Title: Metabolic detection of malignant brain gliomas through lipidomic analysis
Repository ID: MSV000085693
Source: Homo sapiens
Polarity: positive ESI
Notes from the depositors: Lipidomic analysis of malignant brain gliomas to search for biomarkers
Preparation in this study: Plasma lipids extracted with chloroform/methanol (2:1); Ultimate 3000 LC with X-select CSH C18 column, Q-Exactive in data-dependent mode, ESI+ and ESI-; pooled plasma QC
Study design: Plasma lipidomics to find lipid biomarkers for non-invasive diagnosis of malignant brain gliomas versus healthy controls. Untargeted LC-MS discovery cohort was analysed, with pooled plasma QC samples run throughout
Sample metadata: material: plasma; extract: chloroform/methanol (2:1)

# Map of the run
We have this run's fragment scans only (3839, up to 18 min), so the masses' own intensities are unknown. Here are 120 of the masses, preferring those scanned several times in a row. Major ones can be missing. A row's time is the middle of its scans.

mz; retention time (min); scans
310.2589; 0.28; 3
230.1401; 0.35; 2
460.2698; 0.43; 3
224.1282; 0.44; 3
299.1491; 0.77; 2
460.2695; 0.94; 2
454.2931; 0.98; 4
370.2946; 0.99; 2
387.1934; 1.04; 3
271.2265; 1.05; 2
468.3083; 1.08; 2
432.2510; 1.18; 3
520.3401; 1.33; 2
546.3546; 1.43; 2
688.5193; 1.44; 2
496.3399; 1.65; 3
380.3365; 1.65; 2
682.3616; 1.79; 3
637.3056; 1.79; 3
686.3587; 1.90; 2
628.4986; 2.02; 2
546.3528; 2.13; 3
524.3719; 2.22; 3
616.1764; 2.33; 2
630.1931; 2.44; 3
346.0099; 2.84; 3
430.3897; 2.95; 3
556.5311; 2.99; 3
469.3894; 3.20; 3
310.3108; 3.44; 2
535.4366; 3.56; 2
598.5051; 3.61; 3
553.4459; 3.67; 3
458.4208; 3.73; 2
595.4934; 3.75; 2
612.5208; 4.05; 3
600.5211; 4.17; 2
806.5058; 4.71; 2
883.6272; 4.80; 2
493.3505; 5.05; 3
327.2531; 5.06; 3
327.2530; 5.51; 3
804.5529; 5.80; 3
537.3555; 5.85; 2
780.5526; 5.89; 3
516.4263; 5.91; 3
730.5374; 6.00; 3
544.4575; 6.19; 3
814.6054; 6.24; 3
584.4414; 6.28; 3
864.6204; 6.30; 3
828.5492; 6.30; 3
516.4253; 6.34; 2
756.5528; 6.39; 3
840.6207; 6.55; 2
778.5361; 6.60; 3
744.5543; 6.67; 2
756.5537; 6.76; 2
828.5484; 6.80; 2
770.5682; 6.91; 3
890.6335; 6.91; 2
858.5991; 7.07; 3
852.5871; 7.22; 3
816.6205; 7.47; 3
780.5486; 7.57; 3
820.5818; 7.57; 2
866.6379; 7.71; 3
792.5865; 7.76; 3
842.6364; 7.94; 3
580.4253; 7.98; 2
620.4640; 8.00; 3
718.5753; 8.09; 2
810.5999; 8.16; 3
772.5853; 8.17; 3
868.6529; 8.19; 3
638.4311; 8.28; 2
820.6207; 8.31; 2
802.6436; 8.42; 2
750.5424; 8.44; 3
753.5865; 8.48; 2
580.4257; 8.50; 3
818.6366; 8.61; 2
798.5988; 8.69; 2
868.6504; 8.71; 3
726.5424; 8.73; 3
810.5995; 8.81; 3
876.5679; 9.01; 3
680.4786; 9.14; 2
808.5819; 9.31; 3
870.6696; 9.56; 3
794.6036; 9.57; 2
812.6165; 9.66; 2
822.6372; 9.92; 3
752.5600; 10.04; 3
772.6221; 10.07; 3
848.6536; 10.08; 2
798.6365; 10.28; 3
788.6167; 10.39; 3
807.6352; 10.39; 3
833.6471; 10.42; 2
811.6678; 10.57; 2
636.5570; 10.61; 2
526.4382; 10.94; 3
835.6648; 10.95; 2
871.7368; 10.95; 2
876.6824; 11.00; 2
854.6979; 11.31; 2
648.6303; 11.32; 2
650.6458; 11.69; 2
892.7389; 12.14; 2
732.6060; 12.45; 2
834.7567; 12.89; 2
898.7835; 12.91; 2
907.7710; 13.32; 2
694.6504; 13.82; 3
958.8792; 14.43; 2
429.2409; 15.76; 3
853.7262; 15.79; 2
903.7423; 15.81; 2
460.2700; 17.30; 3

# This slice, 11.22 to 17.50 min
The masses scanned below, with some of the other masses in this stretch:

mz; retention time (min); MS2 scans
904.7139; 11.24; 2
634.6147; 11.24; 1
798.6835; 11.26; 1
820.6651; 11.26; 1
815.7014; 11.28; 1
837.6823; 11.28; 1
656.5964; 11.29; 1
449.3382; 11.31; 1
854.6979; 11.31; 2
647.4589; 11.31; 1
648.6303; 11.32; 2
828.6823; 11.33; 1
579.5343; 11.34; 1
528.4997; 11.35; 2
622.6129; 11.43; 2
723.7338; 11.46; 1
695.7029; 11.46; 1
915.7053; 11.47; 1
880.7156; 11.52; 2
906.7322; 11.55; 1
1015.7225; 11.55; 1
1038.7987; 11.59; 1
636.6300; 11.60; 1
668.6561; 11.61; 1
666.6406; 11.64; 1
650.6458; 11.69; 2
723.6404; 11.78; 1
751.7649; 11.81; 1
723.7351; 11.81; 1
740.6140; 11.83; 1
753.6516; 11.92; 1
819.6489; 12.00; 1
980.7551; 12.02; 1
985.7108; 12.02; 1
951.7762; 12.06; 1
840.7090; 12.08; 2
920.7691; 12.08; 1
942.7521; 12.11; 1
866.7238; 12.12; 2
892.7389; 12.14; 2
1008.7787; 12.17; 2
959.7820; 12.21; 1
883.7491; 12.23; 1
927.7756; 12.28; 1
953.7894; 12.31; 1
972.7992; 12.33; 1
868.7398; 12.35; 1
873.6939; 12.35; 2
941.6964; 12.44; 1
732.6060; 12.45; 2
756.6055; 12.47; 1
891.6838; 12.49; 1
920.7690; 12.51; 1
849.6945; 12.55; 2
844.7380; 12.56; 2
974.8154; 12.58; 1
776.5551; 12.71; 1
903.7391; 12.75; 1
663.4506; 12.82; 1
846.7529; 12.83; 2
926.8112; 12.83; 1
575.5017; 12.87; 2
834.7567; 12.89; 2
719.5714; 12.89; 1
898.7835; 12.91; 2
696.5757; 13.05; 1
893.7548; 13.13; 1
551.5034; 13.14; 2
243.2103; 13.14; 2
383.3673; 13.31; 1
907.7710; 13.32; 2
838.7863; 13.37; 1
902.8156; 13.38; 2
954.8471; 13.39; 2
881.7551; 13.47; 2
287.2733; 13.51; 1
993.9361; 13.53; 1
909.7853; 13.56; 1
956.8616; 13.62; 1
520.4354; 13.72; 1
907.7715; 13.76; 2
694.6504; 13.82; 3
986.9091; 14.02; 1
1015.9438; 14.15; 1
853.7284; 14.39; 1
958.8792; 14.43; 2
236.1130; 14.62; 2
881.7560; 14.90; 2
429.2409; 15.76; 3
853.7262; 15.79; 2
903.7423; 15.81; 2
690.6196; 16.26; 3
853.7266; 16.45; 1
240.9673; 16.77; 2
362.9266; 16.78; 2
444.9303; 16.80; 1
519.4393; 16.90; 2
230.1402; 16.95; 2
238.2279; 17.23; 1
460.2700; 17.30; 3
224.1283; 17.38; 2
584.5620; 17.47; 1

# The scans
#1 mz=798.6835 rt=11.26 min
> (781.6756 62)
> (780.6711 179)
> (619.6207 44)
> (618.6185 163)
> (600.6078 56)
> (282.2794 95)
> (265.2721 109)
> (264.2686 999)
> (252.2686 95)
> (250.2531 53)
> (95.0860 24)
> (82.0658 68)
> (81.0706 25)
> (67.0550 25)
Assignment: Fragments are those of a hexosylceramide. Mass fits HexCer 18:1;O2/23:0, C47H91NO8, as [M+H]+.
Peak formulas, by exact mass:
m/z 780.6711 C47H90NO7+
m/z 618.6185 C41H80NO2+
m/z 600.6078 C41H78NO+
m/z 282.2794 C18H36NO+
m/z 264.2686 C18H34N+
m/z 252.2686 C17H34N+
m/z 250.2531 C17H32N+
m/z 82.0658 C5H8N+

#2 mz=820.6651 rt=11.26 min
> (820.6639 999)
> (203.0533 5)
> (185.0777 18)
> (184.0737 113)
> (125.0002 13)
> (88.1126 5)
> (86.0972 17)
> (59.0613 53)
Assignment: Appears at about the same time as scan 1, and the two masses fit one molecule, C47H91NO8, as [M+H]+ there and [M+Na]+ here. Going by this scan only: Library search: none. No formula scored well. Fragments with one fitting formula: 86.0972 C5H12N+, 59.0613 C2H7N2+.

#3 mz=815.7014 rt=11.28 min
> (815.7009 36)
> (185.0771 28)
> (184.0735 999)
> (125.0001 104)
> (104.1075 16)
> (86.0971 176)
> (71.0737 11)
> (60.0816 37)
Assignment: Level 3: SM 42:1;O2 | C47H95N2O6P | [M+H]+.
Peak formulas, by exact mass:
m/z 815.7009 precursor
m/z 184.0735 C5H15NO4P+
m/z 125.0001 C2H6O4P+
m/z 86.0971 C5H12N+

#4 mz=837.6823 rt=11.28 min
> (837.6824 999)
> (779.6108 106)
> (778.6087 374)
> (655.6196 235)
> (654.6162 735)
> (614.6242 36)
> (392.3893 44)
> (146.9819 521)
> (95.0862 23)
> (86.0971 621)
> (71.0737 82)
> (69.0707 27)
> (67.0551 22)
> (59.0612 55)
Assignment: Comes out with scan 3, and together they fit one molecule, C47H95N2O6P, as [M+H]+ there and [M+Na]+ here. Probably SM 42:1;O2, C47H95N2O6P, as [M+Na]+. (p = 0.82).
Peak formulas, by exact mass:
m/z 837.6824 precursor
m/z 778.6087 C44H86NNaO6P+
m/z 86.0971 C5H12N+
m/z 59.0612 C2H7N2+

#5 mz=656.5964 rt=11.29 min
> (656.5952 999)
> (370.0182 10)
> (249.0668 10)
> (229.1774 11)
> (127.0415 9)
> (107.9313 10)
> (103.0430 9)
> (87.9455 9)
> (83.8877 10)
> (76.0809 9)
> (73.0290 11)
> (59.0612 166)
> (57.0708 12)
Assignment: Best ion formula, uncertain: C41H79NNaO3+. This ion alone may not settle the call.

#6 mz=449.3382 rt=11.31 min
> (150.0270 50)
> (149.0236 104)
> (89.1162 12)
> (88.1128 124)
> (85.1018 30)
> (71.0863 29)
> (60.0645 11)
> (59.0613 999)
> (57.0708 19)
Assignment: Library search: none. Ranked ion formulas (unconfirmed): C26H45N2O4+, score 0.64. If right, neutral C26H44N2O4, [M+H]+. If C26H45N2O4+: fragment formulas: 149.0236 C8H5O3+, 88.1128 C5H14N+, 59.0613 C2H7N2+.

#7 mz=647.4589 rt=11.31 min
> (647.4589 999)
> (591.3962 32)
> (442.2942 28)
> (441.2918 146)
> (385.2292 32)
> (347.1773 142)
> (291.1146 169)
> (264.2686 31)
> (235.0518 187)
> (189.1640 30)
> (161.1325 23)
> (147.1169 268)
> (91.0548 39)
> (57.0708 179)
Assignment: Tentatively Irgafos 168, CC(C)(C)c1ccc(OP(Oc2ccc(C(C)(C)C)cc2C(C)(C)C)Oc2ccc(C(C)(C)C)cc2C(C)(C)C)c(C(C)(C)C)c1 (C42H63O3P, [M+H]+). (p = 0.50). Likely class: Benzene and substituted derivatives.
Structure candidates for C42H63O3P [M+H]+, most likely first:
Irgafos 168, CC(C)(C)c1ccc(OP(Oc2ccc(C(C)(C)C)cc2C(C)(C)C)Oc2ccc(C(C)(C)C)cc2C(C)(C)C)c(C(C)(C)C)c1 50%
tris(3,5-ditert-butylphenyl) phosphite, CC(C)(C)c1cc(OP(Oc2cc(C(C)(C)C)cc(C(C)(C)C)c2)Oc2cc(C(C)(C)C)cc(C(C)(C)C)c2)cc(C(C)(C)C)c1 7%
not listed 43%
Peak formulas, by exact mass:
m/z 647.4589 precursor
m/z 591.3962 C38H56O3P+
m/z 347.1773 C20H28O3P+
m/z 291.1146 C16H20O3P+
m/z 235.0518 C12H12O3P+
m/z 189.1640 C14H21+
m/z 161.1325 C12H17+
m/z 147.1169 C11H15+
m/z 91.0548 C7H7+
m/z 57.0708 C4H9+

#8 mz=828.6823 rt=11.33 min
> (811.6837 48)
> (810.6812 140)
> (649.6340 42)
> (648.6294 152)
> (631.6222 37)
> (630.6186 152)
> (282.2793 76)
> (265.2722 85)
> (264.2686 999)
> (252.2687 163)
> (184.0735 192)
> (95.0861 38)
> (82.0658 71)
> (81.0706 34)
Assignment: Likely formula C48H94NO7P ([M+H]+, ion C48H95NO7P+). A better scan would help confirm this. (p = 0.70).
Peak formulas, by exact mass:
m/z 810.6812 C48H93NO6P+
m/z 648.6294 C42H82NO3+
m/z 630.6186 C42H80NO2+
m/z 282.2793 C18H36NO+
m/z 264.2686 C18H34N+
m/z 252.2687 C17H34N+
m/z 184.0735 C5H15NO4P+
m/z 82.0658 C5H8N+

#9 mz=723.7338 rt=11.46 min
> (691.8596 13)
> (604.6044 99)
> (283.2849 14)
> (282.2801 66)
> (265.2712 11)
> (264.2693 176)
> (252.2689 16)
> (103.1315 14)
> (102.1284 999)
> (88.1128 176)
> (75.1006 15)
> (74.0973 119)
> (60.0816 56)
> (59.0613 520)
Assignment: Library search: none. Ranked ion formulas (unconfirmed): C46H95N2O3+, score 0.62. If right, neutral C46H94N2O3, [M+H]+. If C46H95N2O3+: fragments: 282.2801 C18H36NO+, 264.2693 C18H34N+, 102.1284 C6H16N+, 88.1128 C5H14N+, 74.0973 C4H12N+, 60.0816 C3H10N+, 59.0613 C2H7N2+.

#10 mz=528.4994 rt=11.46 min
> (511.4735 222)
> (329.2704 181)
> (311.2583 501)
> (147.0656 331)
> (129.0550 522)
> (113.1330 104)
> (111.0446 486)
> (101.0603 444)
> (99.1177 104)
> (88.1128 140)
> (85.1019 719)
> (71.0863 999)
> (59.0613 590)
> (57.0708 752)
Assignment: Likely formula C32H62O4 ([M+NH4]+, ion C32H66NO4+). (p = 0.89). Likely class: Fatty Acyls.
Structure candidates for C32H62O4 [M+NH4]+, most likely first:
bis(11-methyldodecyl) hexanedioate, CC(C)CCCCCCCCCCOC(=O)CCCCC(=O)OCCCCCCCCCCC(C)C 16%
ditridecyl hexanedioate, CCCCCCCCCCCCCOC(=O)CCCCC(=O)OCCCCCCCCCCCCC 12%
not listed 72%
Peak formulas, by exact mass:
m/z 511.4735 C32H63O4+
m/z 329.2704 C19H37O4+
m/z 147.0656 C6H11O4+
m/z 129.0550 C6H9O3+
m/z 113.1330 C8H17+
m/z 111.0446 C6H7O2+
m/z 101.0603 C5H9O2+
m/z 99.1177 C7H15+
m/z 85.1019 C6H13+
m/z 71.0863 C5H11+
m/z 57.0708 C4H9+

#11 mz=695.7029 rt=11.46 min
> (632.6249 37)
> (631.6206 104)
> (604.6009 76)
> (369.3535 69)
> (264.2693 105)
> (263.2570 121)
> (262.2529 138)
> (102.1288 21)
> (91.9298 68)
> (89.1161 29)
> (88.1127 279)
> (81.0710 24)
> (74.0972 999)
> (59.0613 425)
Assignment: A weak lead: Cer 44:1;O2, C44H87NO3, [M+NH4]+. (p = 0.53).
Peak formulas, by exact mass:
m/z 369.3535 C27H45+
m/z 264.2693 C18H34N+
m/z 262.2529 C18H32N+
m/z 88.1127 C5H14N+
m/z 74.0972 C4H12N+
m/z 59.0613 C2H7N2+

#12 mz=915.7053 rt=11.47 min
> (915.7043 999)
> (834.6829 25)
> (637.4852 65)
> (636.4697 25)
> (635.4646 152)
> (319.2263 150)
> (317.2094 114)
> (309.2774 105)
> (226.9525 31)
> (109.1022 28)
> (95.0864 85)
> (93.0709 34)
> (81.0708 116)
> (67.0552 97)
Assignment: Best ion formula, uncertain: C57H96NaO7+.
Peak formulas, by exact mass:
m/z 915.7043 precursor
m/z 834.6829 C54H90O6+•
m/z 635.4646 C39H64NaO5+
m/z 317.2094 C18H30NaO3+
m/z 309.2774 C18H38NaO2+
m/z 109.1022 C8H13+
m/z 95.0864 C7H11+
m/z 93.0709 C7H9+
m/z 81.0708 C6H9+
m/z 67.0552 C5H7+

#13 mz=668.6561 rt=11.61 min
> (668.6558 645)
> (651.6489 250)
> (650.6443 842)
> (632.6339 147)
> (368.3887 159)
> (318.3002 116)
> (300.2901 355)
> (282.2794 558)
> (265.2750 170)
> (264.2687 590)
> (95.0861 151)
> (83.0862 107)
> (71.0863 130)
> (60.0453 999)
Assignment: Probably Cer 42:0;O3, C42H85NO4, as [M+H]+. (p = 0.72).
Peak formulas, by exact mass:
m/z 668.6558 precursor
m/z 650.6443 C42H84NO3+
m/z 632.6339 C42H82NO2+
m/z 368.3887 C24H50NO+
m/z 318.3002 C18H40NO3+
m/z 300.2901 C18H38NO2+
m/z 282.2794 C18H36NO+
m/z 264.2687 C18H34N+
m/z 95.0861 C7H11+
m/z 83.0862 C6H11+
m/z 71.0863 C5H11+
m/z 60.0453 C2H6NO+

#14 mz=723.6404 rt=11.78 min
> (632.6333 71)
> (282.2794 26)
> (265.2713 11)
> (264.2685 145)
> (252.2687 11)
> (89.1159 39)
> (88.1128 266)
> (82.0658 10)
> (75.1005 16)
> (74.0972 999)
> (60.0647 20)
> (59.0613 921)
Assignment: Best ion formula, uncertain: C47H83N2O3+. This ion alone may not settle the call. (p = 0.77).
Peak formulas, by exact mass:
m/z 264.2685 C18H34N+
m/z 88.1128 C5H14N+
m/z 74.0972 C4H12N+
m/z 59.0613 C2H7N2+

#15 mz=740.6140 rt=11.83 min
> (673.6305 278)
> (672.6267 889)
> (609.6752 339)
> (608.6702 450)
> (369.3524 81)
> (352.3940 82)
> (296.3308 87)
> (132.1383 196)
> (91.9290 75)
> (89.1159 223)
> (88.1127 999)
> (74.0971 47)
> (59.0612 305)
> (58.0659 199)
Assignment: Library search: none. No formula scored well. Fragments with one fitting formula: 132.1383 C7H18NO+, 88.1127 C5H14N+, 59.0612 C2H7N2+, 58.0659 C3H8N+.

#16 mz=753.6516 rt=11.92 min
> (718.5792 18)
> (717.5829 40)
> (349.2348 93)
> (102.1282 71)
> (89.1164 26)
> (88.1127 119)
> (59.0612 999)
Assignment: Best ion formula, uncertain: C48H85N2O4+. This ion alone may not settle the call. (p = 0.68).
Peak formulas, by exact mass:
m/z 102.1282 C6H16N+
m/z 88.1127 C5H14N+
m/z 59.0612 C2H7N2+

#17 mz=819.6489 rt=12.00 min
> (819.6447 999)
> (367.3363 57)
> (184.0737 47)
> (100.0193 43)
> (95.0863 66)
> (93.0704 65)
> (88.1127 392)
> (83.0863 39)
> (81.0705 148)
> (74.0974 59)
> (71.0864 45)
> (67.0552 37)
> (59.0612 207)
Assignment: Ion formula C51H88NaO6+; adduct and structure open. This ion alone may not settle the call.

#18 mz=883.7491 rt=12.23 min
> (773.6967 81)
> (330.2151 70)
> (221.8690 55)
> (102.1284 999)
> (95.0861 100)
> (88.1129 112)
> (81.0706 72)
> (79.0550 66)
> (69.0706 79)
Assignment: Best ion formula, uncertain: C55H99N2O6+. This ion alone may not settle the call. (p = 0.79).
Peak formulas, by exact mass:
m/z 773.6967 C52H89N2O2+
m/z 102.1284 C6H16N+
m/z 95.0861 C7H11+
m/z 88.1129 C5H14N+
m/z 81.0706 C6H9+
m/z 79.0550 C6H7+
m/z 69.0706 C5H9+

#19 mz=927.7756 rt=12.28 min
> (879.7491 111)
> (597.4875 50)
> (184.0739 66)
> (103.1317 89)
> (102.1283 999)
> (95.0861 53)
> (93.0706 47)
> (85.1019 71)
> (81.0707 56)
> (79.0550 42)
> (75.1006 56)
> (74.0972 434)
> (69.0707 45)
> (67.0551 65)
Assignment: Best ion formula, uncertain: C57H103N2O7+. This ion alone may not settle the call. (p = 0.82).
Peak formulas, by exact mass:
m/z 102.1283 C6H16N+
m/z 95.0861 C7H11+
m/z 93.0706 C7H9+
m/z 85.1019 C6H13+
m/z 81.0707 C6H9+
m/z 79.0550 C6H7+
m/z 74.0972 C4H12N+
m/z 69.0707 C5H9+
m/z 67.0551 C5H7+

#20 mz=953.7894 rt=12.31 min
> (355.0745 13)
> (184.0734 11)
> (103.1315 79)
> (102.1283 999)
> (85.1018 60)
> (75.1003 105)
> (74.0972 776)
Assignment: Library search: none. No formula scored well. Fragments with one fitting formula: 102.1283 C6H16N+, 85.1018 C6H13+, 74.0972 C4H12N+.

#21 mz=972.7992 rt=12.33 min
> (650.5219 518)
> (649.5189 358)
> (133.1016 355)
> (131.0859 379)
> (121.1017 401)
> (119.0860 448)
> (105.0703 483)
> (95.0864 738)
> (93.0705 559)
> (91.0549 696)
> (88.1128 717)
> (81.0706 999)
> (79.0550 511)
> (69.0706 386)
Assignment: Best ion formula, uncertain: C63H106NO6+. (p = 0.86).
Peak formulas, by exact mass:
m/z 650.5219 C42H68NO4+
m/z 649.5189 C43H69O4+
m/z 133.1016 C10H13+
m/z 131.0859 C10H11+
m/z 121.1017 C9H13+
m/z 119.0860 C9H11+
m/z 105.0703 C8H9+
m/z 95.0864 C7H11+
m/z 93.0705 C7H9+
m/z 91.0549 C7H7+
m/z 81.0706 C6H9+
m/z 79.0550 C6H7+
m/z 69.0706 C5H9+

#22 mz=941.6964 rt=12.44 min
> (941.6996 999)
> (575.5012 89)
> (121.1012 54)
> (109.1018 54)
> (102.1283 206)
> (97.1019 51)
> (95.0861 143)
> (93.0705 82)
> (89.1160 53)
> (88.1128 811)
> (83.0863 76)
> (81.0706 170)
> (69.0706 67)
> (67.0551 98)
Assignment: Best ion formula, uncertain: C59H98KO6+. This ion alone may not settle the call.

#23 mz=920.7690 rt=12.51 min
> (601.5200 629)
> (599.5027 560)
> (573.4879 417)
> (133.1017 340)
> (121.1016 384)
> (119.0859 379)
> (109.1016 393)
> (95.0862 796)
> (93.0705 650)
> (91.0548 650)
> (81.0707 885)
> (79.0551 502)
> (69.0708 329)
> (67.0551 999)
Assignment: [M+NH4]+ of TG 56:8, C59H98O6 (rule-based lipid annotation).
Peak formulas, by exact mass:
m/z 601.5200 C39H69O4+
m/z 599.5027 C39H67O4+
m/z 573.4879 C37H65O4+
m/z 133.1017 C10H13+
m/z 121.1016 C9H13+
m/z 119.0859 C9H11+
m/z 109.1016 C8H13+
m/z 95.0862 C7H11+
m/z 93.0705 C7H9+
m/z 91.0548 C7H7+
m/z 81.0707 C6H9+
m/z 79.0551 C6H7+
m/z 69.0708 C5H9+
m/z 67.0551 C5H7+

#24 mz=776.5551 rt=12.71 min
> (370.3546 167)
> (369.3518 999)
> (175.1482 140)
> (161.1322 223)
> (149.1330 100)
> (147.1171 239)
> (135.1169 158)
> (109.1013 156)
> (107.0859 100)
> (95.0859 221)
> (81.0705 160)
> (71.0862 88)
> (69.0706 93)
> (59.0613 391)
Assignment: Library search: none. No formula scored well. Fragments with one fitting formula: 149.1330 C11H17+, 147.1171 C11H15+, 135.1169 C10H15+, 109.1013 C8H13+, 107.0859 C8H11+, 95.0859 C7H11+, 81.0705 C6H9+, 71.0862 C5H11+, 69.0706 C5H9+, 59.0613 C2H7N2+.

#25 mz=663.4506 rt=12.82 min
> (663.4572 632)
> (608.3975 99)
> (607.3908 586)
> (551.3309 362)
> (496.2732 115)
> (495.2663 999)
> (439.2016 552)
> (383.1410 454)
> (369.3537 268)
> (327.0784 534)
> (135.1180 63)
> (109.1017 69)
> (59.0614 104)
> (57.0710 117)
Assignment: [M+H]+ of C42H63O4P; probably Tris(2,4-di-tert-butylphenyl)phosphate, CC(C)(C)c1ccc(OP(=O)(Oc2ccc(C(C)(C)C)cc2C(C)(C)C)Oc2ccc(C(C)(C)C)cc2C(C)(C)C)c(C(C)(C)C)c1 or a near isomer. (p = 0.77). Likely class: Organic phosphoric acids and derivatives.
Structure candidates for C42H63O4P [M+H]+, most likely first:
Tris(2,4-di-tert-butylphenyl)phosphate, CC(C)(C)c1ccc(OP(=O)(Oc2ccc(C(C)(C)C)cc2C(C)(C)C)Oc2ccc(C(C)(C)C)cc2C(C)(C)C)c(C(C)(C)C)c1 30%
tris(3,5-ditert-butylphenyl) phosphate, CC(C)(C)c1cc(OP(=O)(Oc2cc(C(C)(C)C)cc(C(C)(C)C)c2)Oc2cc(C(C)(C)C)cc(C(C)(C)C)c2)cc(C(C)(C)C)c1 5%
tris[2-(2,4,4-trimethylpentan-2-yl)phenyl] phosphate, CC(C)(C)CC(C)(C)c1ccccc1OP(=O)(Oc1ccccc1C(C)(C)CC(C)(C)C)Oc1ccccc1C(C)(C)CC(C)(C)C 5%
not listed 60%
Peak formulas, by exact mass:
m/z 663.4572 precursor
m/z 607.3908 C38H56O4P+
m/z 551.3309 C34H48O4P+
m/z 496.2732 C30H41O4P+•
m/z 495.2663 C30H40O4P+
m/z 383.1410 C22H24O4P+
m/z 369.3537 C27H45+
m/z 327.0784 C18H16O4P+
m/z 135.1180 C10H15+
m/z 109.1017 C8H13+
m/z 57.0710 C4H9+

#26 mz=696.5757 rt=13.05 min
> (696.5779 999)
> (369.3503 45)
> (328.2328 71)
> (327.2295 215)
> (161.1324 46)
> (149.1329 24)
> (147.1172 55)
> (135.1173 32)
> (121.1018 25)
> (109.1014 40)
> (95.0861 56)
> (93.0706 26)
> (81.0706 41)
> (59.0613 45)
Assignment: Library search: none. No formula scored well. Fragments with one fitting formula: 149.1329 C11H17+, 147.1172 C11H15+, 135.1173 C10H15+, 121.1018 C9H13+, 109.1014 C8H13+, 95.0861 C7H11+, 93.0706 C7H9+, 81.0706 C6H9+, 59.0613 C2H7N2+.

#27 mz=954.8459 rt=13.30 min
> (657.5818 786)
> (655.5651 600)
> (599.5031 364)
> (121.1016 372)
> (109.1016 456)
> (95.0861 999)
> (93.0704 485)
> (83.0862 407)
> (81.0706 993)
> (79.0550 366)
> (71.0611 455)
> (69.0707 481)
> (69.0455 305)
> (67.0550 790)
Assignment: Best ion formula, uncertain: C61H112NO6+. (p = 0.81).
Peak formulas, by exact mass:
m/z 657.5818 C43H77O4+
m/z 655.5651 C43H75O4+
m/z 599.5031 C39H67O4+
m/z 121.1016 C9H13+
m/z 109.1016 C8H13+
m/z 95.0861 C7H11+
m/z 93.0704 C7H9+
m/z 83.0862 C6H11+
m/z 81.0706 C6H9+
m/z 79.0550 C6H7+
m/z 69.0707 C5H9+
m/z 67.0550 C5H7+

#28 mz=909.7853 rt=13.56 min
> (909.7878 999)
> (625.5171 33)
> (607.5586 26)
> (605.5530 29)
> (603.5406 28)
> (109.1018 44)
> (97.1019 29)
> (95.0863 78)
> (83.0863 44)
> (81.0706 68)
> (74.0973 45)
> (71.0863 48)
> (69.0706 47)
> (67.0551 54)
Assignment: Best ion formula, uncertain: C57H106NaO6+.
Peak formulas, by exact mass:
m/z 909.7878 precursor
m/z 625.5171 C39H70NaO4+
m/z 603.5406 C39H71O4+
m/z 109.1018 C8H13+
m/z 97.1019 C7H13+
m/z 95.0863 C7H11+
m/z 83.0863 C6H11+
m/z 81.0706 C6H9+
m/z 71.0863 C5H11+
m/z 69.0706 C5H9+
m/z 67.0551 C5H7+

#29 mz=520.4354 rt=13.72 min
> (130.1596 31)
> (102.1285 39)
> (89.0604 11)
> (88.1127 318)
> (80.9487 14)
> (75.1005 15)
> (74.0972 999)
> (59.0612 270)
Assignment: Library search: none. No formula scored well. Fragments with one fitting formula: 88.1127 C5H14N+, 74.0972 C4H12N+, 59.0612 C2H7N2+.

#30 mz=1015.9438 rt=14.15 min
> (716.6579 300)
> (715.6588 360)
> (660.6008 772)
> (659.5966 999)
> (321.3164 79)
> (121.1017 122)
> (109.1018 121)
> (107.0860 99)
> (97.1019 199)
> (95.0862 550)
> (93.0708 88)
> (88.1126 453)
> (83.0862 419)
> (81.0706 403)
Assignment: Ion formula C65H124NO6+; adduct and structure open. (p = 0.93) Likely class: Glycerolipids. The selected precursor is its M+1 isotope peak.

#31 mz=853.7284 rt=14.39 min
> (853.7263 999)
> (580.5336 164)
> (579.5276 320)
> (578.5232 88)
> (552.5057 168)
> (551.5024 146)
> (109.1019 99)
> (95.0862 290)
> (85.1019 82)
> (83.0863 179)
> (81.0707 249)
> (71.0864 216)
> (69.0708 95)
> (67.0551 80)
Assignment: Ion formula C53H98NaO6+; adduct and structure open. (p = 0.96). Likely class: Glycerolipids. This ion alone may not settle the call.
Peak formulas, by exact mass:
m/z 853.7263 precursor
m/z 109.1019 C8H13+
m/z 95.0862 C7H11+
m/z 85.1019 C6H13+
m/z 83.0863 C6H11+
m/z 81.0707 C6H9+
m/z 71.0864 C5H11+
m/z 69.0708 C5H9+
m/z 67.0551 C5H7+

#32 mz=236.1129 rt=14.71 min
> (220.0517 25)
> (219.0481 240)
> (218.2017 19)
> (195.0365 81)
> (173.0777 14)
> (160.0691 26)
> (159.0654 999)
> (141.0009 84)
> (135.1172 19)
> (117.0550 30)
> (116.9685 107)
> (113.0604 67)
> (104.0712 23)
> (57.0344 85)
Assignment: [M+NH4]+ of C9H14O6; probably triacetin, CC(=O)OCC(COC(C)=O)OC(C)=O or a near isomer. (p = 0.82).
Structure candidates for C9H14O6 [M+NH4]+, most likely first:
triacetin, CC(=O)OCC(COC(C)=O)OC(C)=O 41%
1,1-diacetyloxypropan-2-yl acetate, CC(=O)OC(C)C(OC(C)=O)OC(C)=O 4%
not listed 55%
Peak formulas, by exact mass:
m/z 159.0654 C7H11O4+
m/z 113.0604 C6H9O2+
m/z 57.0344 C3H5O+

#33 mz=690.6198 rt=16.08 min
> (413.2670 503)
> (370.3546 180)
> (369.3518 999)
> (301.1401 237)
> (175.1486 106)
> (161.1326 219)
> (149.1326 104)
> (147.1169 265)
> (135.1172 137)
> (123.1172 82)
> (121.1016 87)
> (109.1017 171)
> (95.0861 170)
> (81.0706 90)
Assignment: A weak lead: CE 20:4, C47H76O2, [M+NH4]+. (p = 0.63).
Peak formulas, by exact mass:
m/z 369.3518 C27H45+
m/z 175.1486 C13H19+
m/z 161.1326 C12H17+
m/z 149.1326 C11H17+
m/z 147.1169 C11H15+
m/z 135.1172 C10H15+
m/z 123.1172 C9H15+
m/z 121.1016 C9H13+
m/z 109.1017 C8H13+
m/z 95.0861 C7H11+
m/z 81.0706 C6H9+

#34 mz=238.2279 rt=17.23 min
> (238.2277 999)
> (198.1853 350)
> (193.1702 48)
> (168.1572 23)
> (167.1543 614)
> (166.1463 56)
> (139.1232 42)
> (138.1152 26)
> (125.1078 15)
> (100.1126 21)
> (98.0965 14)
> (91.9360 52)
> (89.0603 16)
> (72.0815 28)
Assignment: Best ion formula, uncertain: C14H28N3+. The call may need more than this one scan. (p = 0.70).
Peak formulas, by exact mass:
m/z 238.2277 precursor
m/z 193.1702 C12H21N2+
m/z 167.1543 C10H19N2+
m/z 139.1232 C8H15N2+
m/z 72.0815 C4H10N+

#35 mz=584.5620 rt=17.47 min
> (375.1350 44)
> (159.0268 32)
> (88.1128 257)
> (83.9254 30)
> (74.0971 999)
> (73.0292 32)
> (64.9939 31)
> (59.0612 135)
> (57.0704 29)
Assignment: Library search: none. Ranked ion formulas (unconfirmed): C36H74NO4+, score 0.78. Fragments with one fitting formula: 88.1128 C5H14N+, 74.0971 C4H12N+.

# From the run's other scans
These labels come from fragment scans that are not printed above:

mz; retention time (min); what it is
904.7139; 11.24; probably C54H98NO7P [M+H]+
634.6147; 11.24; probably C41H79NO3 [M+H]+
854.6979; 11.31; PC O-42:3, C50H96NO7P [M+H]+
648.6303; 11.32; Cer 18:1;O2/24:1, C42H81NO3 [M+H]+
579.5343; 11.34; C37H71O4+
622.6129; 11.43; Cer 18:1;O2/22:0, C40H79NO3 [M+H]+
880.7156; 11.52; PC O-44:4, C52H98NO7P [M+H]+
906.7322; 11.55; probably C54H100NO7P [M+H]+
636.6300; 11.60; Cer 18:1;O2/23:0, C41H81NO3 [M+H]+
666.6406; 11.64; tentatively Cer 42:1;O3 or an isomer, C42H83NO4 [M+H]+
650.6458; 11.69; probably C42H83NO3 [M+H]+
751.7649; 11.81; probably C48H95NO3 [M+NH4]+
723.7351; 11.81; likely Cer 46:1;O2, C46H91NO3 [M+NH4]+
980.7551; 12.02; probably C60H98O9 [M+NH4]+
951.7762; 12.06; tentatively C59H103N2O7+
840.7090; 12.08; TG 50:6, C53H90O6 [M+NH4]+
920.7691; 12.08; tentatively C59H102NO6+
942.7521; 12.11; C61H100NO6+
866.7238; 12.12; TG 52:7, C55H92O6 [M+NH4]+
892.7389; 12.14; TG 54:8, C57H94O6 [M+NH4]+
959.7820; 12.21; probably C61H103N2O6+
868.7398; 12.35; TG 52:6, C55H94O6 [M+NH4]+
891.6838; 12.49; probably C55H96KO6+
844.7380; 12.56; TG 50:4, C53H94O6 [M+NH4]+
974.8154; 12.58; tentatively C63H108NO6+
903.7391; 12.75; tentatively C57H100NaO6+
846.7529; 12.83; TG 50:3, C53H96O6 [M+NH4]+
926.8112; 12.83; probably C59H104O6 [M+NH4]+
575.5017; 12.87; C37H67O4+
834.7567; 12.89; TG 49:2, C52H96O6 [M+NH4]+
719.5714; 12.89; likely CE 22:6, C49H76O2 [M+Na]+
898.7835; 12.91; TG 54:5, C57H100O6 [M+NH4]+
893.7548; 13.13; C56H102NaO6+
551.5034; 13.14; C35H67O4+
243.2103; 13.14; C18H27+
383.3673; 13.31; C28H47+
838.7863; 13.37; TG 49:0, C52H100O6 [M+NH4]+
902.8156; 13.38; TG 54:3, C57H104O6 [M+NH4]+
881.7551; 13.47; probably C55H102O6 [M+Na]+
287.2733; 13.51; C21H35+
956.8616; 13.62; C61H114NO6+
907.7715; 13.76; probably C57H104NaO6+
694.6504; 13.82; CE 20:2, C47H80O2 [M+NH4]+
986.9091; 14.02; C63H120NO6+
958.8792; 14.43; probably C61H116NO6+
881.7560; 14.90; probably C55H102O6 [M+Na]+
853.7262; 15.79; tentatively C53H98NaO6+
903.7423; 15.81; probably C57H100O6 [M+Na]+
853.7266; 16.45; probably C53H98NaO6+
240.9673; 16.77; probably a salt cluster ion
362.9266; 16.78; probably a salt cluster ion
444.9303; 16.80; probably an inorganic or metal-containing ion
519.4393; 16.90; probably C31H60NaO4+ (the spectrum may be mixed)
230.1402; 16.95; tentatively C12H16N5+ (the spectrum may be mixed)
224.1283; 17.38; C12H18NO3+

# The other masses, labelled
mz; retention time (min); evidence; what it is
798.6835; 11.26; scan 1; HexCer 18:1;O2/23:0, C47H91NO8 [M+H]+
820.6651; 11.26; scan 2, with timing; probably [M+Na]+ of the molecule that gives 798.6835 (HexCer 18:1;O2/23:0)
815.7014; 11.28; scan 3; SM 42:1;O2, C47H95N2O6P [M+H]+
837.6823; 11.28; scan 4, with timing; probably [M+Na]+ of the molecule that gives 815.7014 (SM 42:1;O2)
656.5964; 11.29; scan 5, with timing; probably [M+Na]+ of the molecule that gives 634.6147 (C41H79NO3)
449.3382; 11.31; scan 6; unassigned
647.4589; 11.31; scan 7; tentatively Irgafos 168, C42H63O3P [M+H]+, usually a lab contaminant
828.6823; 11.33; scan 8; probably C48H94NO7P [M+H]+
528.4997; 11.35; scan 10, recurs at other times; probably C32H62O4 [M+NH4]+ (perhaps background, or a peak's tail)
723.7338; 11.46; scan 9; unassigned
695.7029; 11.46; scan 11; tentatively Cer 44:1;O2, C44H87NO3 [M+NH4]+
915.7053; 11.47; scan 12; tentatively C57H96NaO7+
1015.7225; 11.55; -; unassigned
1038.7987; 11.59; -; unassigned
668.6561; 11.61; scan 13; likely Cer 42:0;O3, C42H85NO4 [M+H]+
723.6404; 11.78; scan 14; tentatively C47H83N2O3+
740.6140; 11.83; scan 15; unassigned
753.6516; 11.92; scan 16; tentatively C48H85N2O4+
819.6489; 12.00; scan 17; probably C51H88NaO6+
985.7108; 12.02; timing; probably [M+Na]+ of the molecule that gives 980.7551 (C60H98O9)
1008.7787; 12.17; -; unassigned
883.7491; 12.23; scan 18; tentatively C55H99N2O6+
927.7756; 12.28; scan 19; tentatively C57H103N2O7+
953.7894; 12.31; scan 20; unassigned
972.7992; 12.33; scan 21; tentatively C63H106NO6+
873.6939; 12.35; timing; probably [M+Na]+ of the molecule that gives 868.7398 (TG 52:6)
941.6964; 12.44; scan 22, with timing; probably [M+K]+ of the molecule that gives 920.7690 (TG 56:8)
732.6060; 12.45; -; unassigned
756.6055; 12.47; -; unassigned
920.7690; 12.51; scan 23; TG 56:8, C59H98O6 [M+NH4]+
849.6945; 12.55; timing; probably [M+Na]+ of the molecule that gives 844.7380 (TG 50:4)
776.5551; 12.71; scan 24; unassigned
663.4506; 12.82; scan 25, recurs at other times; likely Tris(2,4-di-tert-butylphenyl)phosphate or an isomer, C42H63O4P [M+H]+, usually a lab contaminant (perhaps background, or a peak's tail)
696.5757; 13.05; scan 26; unassigned
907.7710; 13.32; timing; probably [M+Na]+ of the molecule that gives 902.8156 (TG 54:3)
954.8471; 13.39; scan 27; tentatively C61H112NO6+
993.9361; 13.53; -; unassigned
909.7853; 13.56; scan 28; tentatively C57H106NaO6+
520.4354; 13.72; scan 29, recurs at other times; unassigned (perhaps background, or a peak's tail)
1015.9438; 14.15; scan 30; perhaps an isotope peak of C65H124NO6+
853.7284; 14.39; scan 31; probably C53H98NaO6+
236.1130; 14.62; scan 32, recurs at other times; likely triacetin or an isomer, C9H14O6 [M+NH4]+ (perhaps background, or a peak's tail)
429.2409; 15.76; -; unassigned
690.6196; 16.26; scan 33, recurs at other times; tentatively CE 20:4, C47H76O2 [M+NH4]+ (perhaps background, or a peak's tail)
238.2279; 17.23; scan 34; tentatively C14H28N3+
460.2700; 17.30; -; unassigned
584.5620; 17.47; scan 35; unassigned

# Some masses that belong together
- At 11.24 min, 2 masses probably come from one molecule, C41H79NO3: 634.6147 [M+H]+ and 656.5964 [M+Na]+.
- At 11.26 min, 2 masses probably come from one molecule, HexCer 18:1;O2/23:0 (C47H91NO8): 798.6835 [M+H]+ and 820.6651 [M+Na]+.
- At 11.28 min, 2 masses probably come from one molecule, SM 42:1;O2 (C47H95N2O6P): 815.7014 [M+H]+ and 837.6823 [M+Na]+.
- At 12.02 min, 2 masses probably come from one molecule, C60H98O9: 980.7551 [M+NH4]+ and 985.7108 [M+Na]+.
- At 12.35 min, 2 masses probably come from one molecule, TG 52:6 (C55H94O6): 868.7398 [M+NH4]+ and 873.6939 [M+Na]+.
- At 12.51 min, 2 masses probably come from one molecule, TG 56:8 (C59H98O6): 920.7690 [M+NH4]+ and 941.6964 [M+K]+.
- At 12.56 min, 2 masses probably come from one molecule, TG 50:4 (C53H94O6): 844.7380 [M+NH4]+ and 849.6945 [M+Na]+.
- At 13.38 min, 2 masses probably come from one molecule, TG 54:3 (C57H104O6): 902.8156 [M+NH4]+ and 907.7710 [M+Na]+.